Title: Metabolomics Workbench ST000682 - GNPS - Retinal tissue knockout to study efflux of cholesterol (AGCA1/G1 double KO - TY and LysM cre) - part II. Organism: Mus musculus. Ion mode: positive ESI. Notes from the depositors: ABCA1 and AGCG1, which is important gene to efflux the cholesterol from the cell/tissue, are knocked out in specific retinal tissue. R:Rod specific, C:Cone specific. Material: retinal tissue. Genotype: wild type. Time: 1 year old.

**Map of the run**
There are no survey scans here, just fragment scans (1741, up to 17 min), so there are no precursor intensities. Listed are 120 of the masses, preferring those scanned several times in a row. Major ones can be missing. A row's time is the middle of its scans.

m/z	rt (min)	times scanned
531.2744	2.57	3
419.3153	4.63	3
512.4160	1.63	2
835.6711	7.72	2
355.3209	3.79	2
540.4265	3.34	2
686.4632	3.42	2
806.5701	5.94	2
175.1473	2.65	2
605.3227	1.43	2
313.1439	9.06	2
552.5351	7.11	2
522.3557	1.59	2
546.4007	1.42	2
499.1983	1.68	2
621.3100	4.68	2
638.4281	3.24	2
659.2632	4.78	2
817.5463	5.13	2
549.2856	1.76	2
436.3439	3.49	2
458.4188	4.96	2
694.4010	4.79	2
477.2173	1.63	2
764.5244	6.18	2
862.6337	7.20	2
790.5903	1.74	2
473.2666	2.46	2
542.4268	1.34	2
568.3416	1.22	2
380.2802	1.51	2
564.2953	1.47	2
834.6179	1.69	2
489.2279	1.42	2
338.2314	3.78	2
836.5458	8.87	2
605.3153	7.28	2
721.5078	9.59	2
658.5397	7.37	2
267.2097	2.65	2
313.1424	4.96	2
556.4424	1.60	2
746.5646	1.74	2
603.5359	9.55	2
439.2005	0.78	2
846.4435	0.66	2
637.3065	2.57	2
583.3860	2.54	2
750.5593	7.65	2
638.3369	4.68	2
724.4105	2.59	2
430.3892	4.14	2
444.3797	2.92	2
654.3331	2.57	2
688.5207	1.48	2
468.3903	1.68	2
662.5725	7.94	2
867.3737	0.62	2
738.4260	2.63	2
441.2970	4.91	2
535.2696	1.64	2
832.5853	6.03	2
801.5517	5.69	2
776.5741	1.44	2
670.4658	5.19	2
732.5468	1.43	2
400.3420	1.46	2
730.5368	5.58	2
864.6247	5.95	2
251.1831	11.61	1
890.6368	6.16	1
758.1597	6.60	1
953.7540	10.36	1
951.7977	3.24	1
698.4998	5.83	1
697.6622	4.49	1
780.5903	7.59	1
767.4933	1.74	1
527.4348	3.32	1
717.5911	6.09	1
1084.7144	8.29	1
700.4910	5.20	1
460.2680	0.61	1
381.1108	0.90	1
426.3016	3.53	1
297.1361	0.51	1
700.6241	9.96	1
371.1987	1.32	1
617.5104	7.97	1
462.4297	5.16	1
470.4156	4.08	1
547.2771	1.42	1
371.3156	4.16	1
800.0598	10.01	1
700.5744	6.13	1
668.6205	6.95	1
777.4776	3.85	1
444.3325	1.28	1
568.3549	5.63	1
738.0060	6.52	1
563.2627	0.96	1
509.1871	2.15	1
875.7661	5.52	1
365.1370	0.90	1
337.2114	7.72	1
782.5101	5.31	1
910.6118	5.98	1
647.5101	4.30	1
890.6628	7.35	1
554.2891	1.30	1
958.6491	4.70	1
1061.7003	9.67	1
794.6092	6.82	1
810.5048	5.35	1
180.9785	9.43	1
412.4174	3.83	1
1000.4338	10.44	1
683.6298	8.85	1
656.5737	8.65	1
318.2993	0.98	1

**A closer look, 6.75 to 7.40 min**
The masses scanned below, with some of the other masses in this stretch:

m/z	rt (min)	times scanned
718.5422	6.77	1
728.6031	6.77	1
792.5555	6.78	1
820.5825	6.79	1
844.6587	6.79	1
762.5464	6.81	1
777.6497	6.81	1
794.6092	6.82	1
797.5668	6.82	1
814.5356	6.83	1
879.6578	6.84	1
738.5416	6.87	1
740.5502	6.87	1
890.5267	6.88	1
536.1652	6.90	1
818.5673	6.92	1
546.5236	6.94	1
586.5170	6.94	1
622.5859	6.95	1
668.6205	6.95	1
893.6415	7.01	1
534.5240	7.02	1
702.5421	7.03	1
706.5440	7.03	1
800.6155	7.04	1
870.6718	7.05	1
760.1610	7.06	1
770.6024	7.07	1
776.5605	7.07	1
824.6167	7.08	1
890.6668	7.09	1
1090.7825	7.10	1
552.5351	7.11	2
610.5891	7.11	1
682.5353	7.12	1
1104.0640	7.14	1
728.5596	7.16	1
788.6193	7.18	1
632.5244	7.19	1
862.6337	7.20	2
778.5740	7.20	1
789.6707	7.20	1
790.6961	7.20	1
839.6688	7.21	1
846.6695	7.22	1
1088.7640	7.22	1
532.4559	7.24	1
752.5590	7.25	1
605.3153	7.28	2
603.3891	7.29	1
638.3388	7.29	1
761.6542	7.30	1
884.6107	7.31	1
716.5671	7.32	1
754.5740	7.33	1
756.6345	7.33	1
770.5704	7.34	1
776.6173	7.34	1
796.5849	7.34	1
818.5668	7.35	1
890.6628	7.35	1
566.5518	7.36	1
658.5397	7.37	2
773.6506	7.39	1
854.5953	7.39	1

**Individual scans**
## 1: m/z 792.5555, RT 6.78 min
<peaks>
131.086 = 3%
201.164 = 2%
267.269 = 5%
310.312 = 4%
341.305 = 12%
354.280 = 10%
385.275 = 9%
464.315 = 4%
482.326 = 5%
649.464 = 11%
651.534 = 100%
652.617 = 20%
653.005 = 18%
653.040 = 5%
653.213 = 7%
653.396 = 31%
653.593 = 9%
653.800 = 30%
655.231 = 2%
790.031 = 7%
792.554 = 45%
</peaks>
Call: [M+H]+ of PE 40:6, C45H78NO8P (rule-based lipid annotation). Only the total of carbons and double bonds is known.
Peak assignments:
  792.554: C45H79NO8P+ (precursor)
  653.593: C44H77O3+
  341.305: C21H41O3+
  267.269: C18H35O+

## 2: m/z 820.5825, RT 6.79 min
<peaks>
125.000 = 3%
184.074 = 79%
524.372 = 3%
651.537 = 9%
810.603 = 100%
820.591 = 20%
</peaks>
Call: Best ion formula, uncertain: C47H83NO8P+. Some main peaks are unassigned, so the spectrum may be mixed.

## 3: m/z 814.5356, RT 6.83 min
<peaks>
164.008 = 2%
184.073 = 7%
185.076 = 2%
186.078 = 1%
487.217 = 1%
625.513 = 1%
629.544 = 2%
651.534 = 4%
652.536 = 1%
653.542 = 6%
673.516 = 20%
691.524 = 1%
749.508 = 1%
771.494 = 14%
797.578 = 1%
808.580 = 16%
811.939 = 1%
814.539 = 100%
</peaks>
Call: Elutes with scan 1, and together they fit one molecule, C45H78NO8P, as [M+H]+ there and [M+Na]+ here. So this ion is probably C45H78NNaO8P+.

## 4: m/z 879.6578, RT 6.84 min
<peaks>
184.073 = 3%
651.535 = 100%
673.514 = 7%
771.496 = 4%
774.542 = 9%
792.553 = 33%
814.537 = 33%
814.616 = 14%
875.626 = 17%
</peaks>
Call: Best ion formula, uncertain: C50H92N2O8P+.
Peak assignments:
  792.553: C45H79NO8P+

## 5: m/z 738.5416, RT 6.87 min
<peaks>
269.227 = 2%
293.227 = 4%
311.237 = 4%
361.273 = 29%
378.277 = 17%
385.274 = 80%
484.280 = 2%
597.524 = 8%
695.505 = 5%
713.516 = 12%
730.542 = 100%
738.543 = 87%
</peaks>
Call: The ion is C42H77NO7P+. Likely class: Glycerophospholipids.
Peak assignments:
  738.543: C42H77NO7P+ (precursor)
  695.505: C40H72O7P+
  597.524: C40H69O3+
  361.273: C23H37O3+
  293.227: C22H29+

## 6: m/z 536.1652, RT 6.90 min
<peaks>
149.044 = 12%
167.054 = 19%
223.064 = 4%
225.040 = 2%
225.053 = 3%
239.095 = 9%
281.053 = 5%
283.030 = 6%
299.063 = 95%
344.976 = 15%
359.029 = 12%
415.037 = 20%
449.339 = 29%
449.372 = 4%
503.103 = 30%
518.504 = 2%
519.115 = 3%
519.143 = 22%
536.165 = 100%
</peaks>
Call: Reads as siloxane background ion.

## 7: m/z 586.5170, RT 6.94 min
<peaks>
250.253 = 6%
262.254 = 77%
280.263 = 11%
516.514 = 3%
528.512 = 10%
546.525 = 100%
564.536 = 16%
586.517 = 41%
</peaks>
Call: Tentatively the lipid Cer 36:2;O2 (C36H69NO3, [M+Na]+).
Peak assignments:
  586.517: C36H69NNaO3+ (precursor)
  262.254: C18H32N+

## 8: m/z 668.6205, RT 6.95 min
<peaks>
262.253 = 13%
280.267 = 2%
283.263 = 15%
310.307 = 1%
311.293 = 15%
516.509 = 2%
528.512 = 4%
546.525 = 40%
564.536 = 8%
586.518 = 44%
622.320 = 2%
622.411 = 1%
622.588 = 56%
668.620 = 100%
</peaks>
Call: Best ion formula, uncertain: C41H82NO5+.
Peak assignments:
  668.620: C41H82NO5+ (precursor)
  564.536: C36H70NO3+
  311.293: C20H39O2+
  283.263: C18H35O2+
  262.253: C18H32N+

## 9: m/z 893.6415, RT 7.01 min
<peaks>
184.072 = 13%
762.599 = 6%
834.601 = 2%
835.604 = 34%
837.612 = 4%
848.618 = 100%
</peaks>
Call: Tentatively the lipid PC 42:7;O (C50H86NO9P, [M+NH4]+).
Peak assignments:
  848.618: C49H87NO8P+
  184.072: C5H15NO4P+

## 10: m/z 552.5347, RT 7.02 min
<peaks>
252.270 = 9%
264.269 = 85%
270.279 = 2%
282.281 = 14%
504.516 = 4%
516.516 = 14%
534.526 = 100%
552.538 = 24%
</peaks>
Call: ceramide; Cer 18:1;O2/17:0; C35H69NO3; [M+H]+.
Peak assignments:
  552.538: C35H70NO3+ (precursor)
  534.526: C35H68NO2+
  516.516: C35H66NO+
  504.516: C34H66NO+
  282.281: C18H36NO+
  264.269: C18H34N+
  252.270: C17H34N+

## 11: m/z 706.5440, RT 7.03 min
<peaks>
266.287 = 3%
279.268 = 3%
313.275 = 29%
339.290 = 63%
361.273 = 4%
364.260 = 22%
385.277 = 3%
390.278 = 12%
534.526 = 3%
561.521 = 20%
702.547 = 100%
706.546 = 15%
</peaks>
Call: Best ion formula, uncertain: C45H72NO5+. Likely class: Glycerolipids. A better scan would help confirm this.
Peak assignments:
  706.546: C45H72NO5+ (precursor)
  361.273: C23H37O3+
  339.290: C21H39O3+
  313.275: C19H37O3+

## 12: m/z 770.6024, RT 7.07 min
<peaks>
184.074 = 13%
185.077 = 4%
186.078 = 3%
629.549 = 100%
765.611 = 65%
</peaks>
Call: Probably PC O-36:3, C44H84NO7P, as [M+H]+.
Peak assignments:
  629.549: C41H73O4+
  184.074: C5H15NO4P+

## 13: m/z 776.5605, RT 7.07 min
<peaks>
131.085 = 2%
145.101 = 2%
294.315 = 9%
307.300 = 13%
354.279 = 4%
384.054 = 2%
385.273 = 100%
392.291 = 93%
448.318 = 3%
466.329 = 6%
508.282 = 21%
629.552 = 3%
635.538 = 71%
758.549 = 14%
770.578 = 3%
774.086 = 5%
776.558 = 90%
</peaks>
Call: Tentatively the lipid PE O-40:7 (C45H78NO7P, [M+H]+).
Peak assignments:
  776.558: C45H79NO7P+ (precursor)
  758.549: C45H77NO6P+
  508.282: C27H43NO6P+
  392.291: C20H43NO4P+
  307.300: C21H39O+
  294.315: C20H40N+

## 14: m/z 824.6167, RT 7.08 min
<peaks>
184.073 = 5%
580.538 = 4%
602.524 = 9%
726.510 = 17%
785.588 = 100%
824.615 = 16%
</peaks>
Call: C47H87NO8P+; most likely C47H86NO8P as [M+H]+. No structure assigned.
Peak assignments:
  824.615: C47H87NO8P+ (precursor)
  726.510: C40H73NO8P+
  602.524: C35H73NO4P+
  184.073: C5H15NO4P+

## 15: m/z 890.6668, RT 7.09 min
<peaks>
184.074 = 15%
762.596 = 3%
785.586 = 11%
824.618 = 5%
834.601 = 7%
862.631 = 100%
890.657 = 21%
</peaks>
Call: Best ion formula, uncertain: C52H93NO8P+. A better scan would help confirm this.
Peak assignments:
  890.657: C52H93NO8P+ (precursor)
  862.631: C50H89NO8P+
  834.601: C48H85NO8P+
  824.618: C47H87NO8P+
  785.586: C48H82O6P+
  184.074: C5H15NO4P+

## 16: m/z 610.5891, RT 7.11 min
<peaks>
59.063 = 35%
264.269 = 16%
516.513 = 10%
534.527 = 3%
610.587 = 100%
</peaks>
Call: Reads as inorganic or metal-containing ion. A better scan would help confirm this.

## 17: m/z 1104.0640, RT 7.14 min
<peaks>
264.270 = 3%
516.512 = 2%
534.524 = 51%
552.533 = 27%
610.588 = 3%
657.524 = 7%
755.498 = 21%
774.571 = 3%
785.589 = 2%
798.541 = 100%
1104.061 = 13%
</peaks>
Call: Elutes with scan 10, and together they fit one molecule, C35H69NO3, as [M+H]+ there and [2M+H]+ here. The ion is then C70H139N2O6+.

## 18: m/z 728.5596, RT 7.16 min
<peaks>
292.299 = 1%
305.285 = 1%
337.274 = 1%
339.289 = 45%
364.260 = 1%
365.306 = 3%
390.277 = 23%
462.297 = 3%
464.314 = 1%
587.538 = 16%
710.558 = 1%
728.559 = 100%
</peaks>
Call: Tentatively the lipid PE O-36:3 (C41H78NO7P, [M+H]+).
Peak assignments:
  728.559: C41H79NO7P+ (precursor)
  587.538: C39H71O3+
  462.297: C23H45NO6P+
  365.306: C23H41O3+
  339.289: C21H39O3+

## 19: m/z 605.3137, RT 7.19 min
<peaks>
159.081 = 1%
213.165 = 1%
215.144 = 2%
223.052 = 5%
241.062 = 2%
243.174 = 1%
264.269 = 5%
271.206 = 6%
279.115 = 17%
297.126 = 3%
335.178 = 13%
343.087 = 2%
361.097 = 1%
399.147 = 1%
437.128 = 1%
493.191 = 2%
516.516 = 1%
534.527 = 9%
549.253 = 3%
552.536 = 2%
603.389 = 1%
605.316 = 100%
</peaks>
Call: C33H51O6P2+; most likely C33H50O6P2 as [M+H]+. No structure assigned. A better scan would help confirm this.
Possible structures for C33H50O6P2 [M+H]+ (probability):
  Bis (2,4-di-tert-butylphenyl) pentaerythritol diphosphite, CC(C)(C)c1ccc(OP2OCC3(CO2)COP(Oc2ccc(C(C)(C)C)cc2C(C)(C)C)OC3)c(C(C)(C)C)c1 (0.16)
  CC(C)Cc1ccc(OP2OCC3(COP(Oc4ccc(C(C)(C)C)cc4CC(C)C)OC3)CO2)c(C(C)(C)C)c1 (0.05)
  something else (0.79)
Peak assignments:
  605.316: C33H51O6P2+ (precursor)
  549.253: C29H43O6P2+
  493.191: C25H35O6P2+
  437.128: C21H27O6P2+
  399.147: C19H29O5P2+
  361.097: C15H23O6P2+
  343.087: C15H21O5P2+
  335.178: C19H28O3P+
  271.206: C19H27O+
  243.174: C17H23O+
  223.052: C11H12O3P+
  215.144: C15H19O+
  213.165: C16H21+
  159.081: C11H11O+

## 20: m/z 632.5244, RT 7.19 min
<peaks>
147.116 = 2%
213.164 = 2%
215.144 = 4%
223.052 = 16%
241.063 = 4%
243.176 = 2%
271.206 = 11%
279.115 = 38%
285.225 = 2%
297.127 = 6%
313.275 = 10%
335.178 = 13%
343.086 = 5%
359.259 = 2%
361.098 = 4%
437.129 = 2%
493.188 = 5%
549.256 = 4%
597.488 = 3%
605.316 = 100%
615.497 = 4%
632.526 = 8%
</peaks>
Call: The ion is C39H70NO5+. A better scan would help confirm this. Some main peaks are unassigned, so the spectrum may be mixed.

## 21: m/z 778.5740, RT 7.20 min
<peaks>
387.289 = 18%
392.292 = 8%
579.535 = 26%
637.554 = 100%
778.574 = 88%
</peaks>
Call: The ion is C45H81NO7P+.

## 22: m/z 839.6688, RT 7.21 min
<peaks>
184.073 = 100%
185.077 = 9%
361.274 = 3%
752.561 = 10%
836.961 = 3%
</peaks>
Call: C48H92N2O7P+; most likely C48H88NO7P as [M+NH4]+. No structure assigned.
Peak assignments:
  752.561: C43H79NO7P+
  184.073: C5H15NO4P+

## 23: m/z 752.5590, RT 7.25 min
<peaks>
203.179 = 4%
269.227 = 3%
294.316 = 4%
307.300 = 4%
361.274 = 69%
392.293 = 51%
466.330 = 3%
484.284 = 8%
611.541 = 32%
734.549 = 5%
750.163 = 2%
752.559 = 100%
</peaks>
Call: Lipid PE O-38:5 (C43H78NO7P, [M+H]+); chains and positions are not fixed.
Peak assignments:
  752.559: C43H79NO7P+ (precursor)
  734.549: C43H77NO6P+
  611.541: C41H71O3+
  484.284: C25H43NO6P+
  361.274: C23H37O3+
  307.300: C21H39O+
  294.316: C20H40N+
  269.227: C20H29+
  203.179: C15H23+

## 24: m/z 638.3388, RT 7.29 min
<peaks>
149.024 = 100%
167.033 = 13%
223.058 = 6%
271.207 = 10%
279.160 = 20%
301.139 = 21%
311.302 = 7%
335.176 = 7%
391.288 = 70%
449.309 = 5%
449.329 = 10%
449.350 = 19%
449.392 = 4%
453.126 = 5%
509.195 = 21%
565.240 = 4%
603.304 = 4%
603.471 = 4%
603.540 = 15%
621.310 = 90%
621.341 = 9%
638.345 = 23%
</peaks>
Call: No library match. Ranked ion formulas (unconfirmed): C35H48N3O8+, score 0.09. Losses from the precursor: NH3 to 621.310.

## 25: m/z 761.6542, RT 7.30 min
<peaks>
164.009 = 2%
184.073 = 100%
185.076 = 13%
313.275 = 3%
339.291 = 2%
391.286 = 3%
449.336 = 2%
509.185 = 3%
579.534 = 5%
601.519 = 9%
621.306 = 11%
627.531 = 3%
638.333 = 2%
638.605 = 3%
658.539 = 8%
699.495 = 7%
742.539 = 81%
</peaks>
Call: Level 3: SM 38:0;O2 | C43H89N2O6P | [M+H]+.
Peak assignments:
  184.073: C5H15NO4P+

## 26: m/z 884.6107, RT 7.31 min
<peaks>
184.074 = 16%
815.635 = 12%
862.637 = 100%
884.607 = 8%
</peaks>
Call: Best ion formula, uncertain: C50H88NNaO8P+. This ion alone may not settle the call. Some main peaks are unassigned, so the spectrum may be mixed.

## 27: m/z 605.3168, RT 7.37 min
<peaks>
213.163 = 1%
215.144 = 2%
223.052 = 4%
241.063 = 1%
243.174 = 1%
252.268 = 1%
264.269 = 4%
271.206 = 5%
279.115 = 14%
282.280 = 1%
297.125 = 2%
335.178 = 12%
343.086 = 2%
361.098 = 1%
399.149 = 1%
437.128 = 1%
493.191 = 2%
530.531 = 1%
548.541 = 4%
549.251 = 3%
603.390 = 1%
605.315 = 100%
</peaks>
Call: The ion is C33H51O6P2+. Likely class: Benzene and substituted derivatives. A better scan would help confirm this.
Peak assignments:
  605.315: C33H51O6P2+ (precursor)
  549.251: C29H43O6P2+
  493.191: C25H35O6P2+
  437.128: C21H27O6P2+
  399.149: C19H29O5P2+
  361.098: C15H23O6P2+
  343.086: C15H21O5P2+
  271.206: C19H27O+
  243.174: C17H23O+
  223.052: C11H12O3P+
  215.144: C15H19O+
  213.163: C16H21+

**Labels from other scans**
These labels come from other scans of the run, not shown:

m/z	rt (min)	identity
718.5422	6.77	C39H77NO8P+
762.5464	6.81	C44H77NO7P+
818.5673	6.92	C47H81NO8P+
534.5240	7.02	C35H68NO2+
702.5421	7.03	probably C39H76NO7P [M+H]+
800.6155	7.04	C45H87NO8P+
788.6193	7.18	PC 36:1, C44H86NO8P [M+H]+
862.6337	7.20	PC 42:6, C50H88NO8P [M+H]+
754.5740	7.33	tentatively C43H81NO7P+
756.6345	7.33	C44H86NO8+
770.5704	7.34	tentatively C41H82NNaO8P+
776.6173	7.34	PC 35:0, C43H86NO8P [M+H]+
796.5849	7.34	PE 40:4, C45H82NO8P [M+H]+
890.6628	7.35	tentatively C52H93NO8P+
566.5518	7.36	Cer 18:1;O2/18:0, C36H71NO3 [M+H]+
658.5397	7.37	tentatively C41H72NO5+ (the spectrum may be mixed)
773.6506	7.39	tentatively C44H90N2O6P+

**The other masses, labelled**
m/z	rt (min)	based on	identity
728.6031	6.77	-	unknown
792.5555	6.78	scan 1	PE 40:6, C45H78NO8P [M+H]+
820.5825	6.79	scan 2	tentatively C47H83NO8P+ (the spectrum may be mixed)
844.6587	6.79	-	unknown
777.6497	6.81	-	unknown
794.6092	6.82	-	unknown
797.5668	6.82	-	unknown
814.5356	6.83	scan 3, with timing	probably [M+Na]+ of the molecule that gives 792.5555 (PE 40:6)
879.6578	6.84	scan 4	tentatively C50H92N2O8P+
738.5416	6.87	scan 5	C42H77NO7P+
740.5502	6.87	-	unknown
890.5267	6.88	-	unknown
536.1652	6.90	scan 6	probably a siloxane background ion
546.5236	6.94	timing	probably [M+H-H2O]+ of the molecule that gives 586.5170 (tentatively Cer 36:2;O2)
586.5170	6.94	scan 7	tentatively Cer 36:2;O2, C36H69NO3 [M+Na]+
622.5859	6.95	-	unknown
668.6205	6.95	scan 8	tentatively C41H82NO5+
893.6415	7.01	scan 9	tentatively PC 42:7;O, C50H86NO9P [M+NH4]+
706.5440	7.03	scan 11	tentatively C45H72NO5+
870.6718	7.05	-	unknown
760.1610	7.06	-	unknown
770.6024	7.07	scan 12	likely PC O-36:3, C44H84NO7P [M+H]+
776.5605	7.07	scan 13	tentatively PE O-40:7, C45H78NO7P [M+H]+
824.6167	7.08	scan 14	probably C47H86NO8P [M+H]+
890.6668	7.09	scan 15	tentatively C52H93NO8P+
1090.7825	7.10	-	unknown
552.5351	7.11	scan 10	Cer 18:1;O2/17:0, C35H69NO3 [M+H]+
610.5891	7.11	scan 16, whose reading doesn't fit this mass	unknown
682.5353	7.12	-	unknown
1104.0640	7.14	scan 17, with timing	probably [2M+H]+ of the molecule that gives 552.5351 (Cer 18:1;O2/17:0)
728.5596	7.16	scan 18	tentatively PE O-36:3, C41H78NO7P [M+H]+
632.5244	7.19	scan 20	probably C39H70NO5+ (the spectrum may be mixed)
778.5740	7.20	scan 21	probably C45H81NO7P+
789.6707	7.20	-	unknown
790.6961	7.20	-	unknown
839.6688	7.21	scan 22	probably C48H88NO7P [M+NH4]+
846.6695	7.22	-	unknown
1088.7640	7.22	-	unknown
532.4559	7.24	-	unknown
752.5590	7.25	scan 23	PE O-38:5, C43H78NO7P [M+H]+
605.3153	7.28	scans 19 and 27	probably C33H50O6P2 [M+H]+
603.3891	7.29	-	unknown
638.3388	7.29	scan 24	unknown
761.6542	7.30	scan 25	SM 38:0;O2, C43H89N2O6P [M+H]+
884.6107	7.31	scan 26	tentatively C50H88NNaO8P+ (the spectrum may be mixed)
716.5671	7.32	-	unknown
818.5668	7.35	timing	probably [M+Na]+ of the molecule that gives 796.5849 (PE 40:4)
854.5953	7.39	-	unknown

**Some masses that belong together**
- At 6.78 min, 2 masses probably come from one molecule, PE 40:6 (C45H78NO8P): 792.5555 [M+H]+ and 814.5356 [M+Na]+.
- At 6.94 min, 2 masses probably come from one molecule, tentatively Cer 36:2;O2 (C36H69NO3): 586.5170 [M+Na]+ and 546.5236 [M+H-H2O]+.
- At 7.11 min, 2 masses probably come from one molecule, Cer 18:1;O2/17:0 (C35H69NO3): 552.5351 [M+H]+ and 1104.0640 [2M+H]+.
- At 7.34 min, 2 masses probably come from one molecule, PE 40:4 (C45H82NO8P): 796.5849 [M+H]+ and 818.5668 [M+Na]+.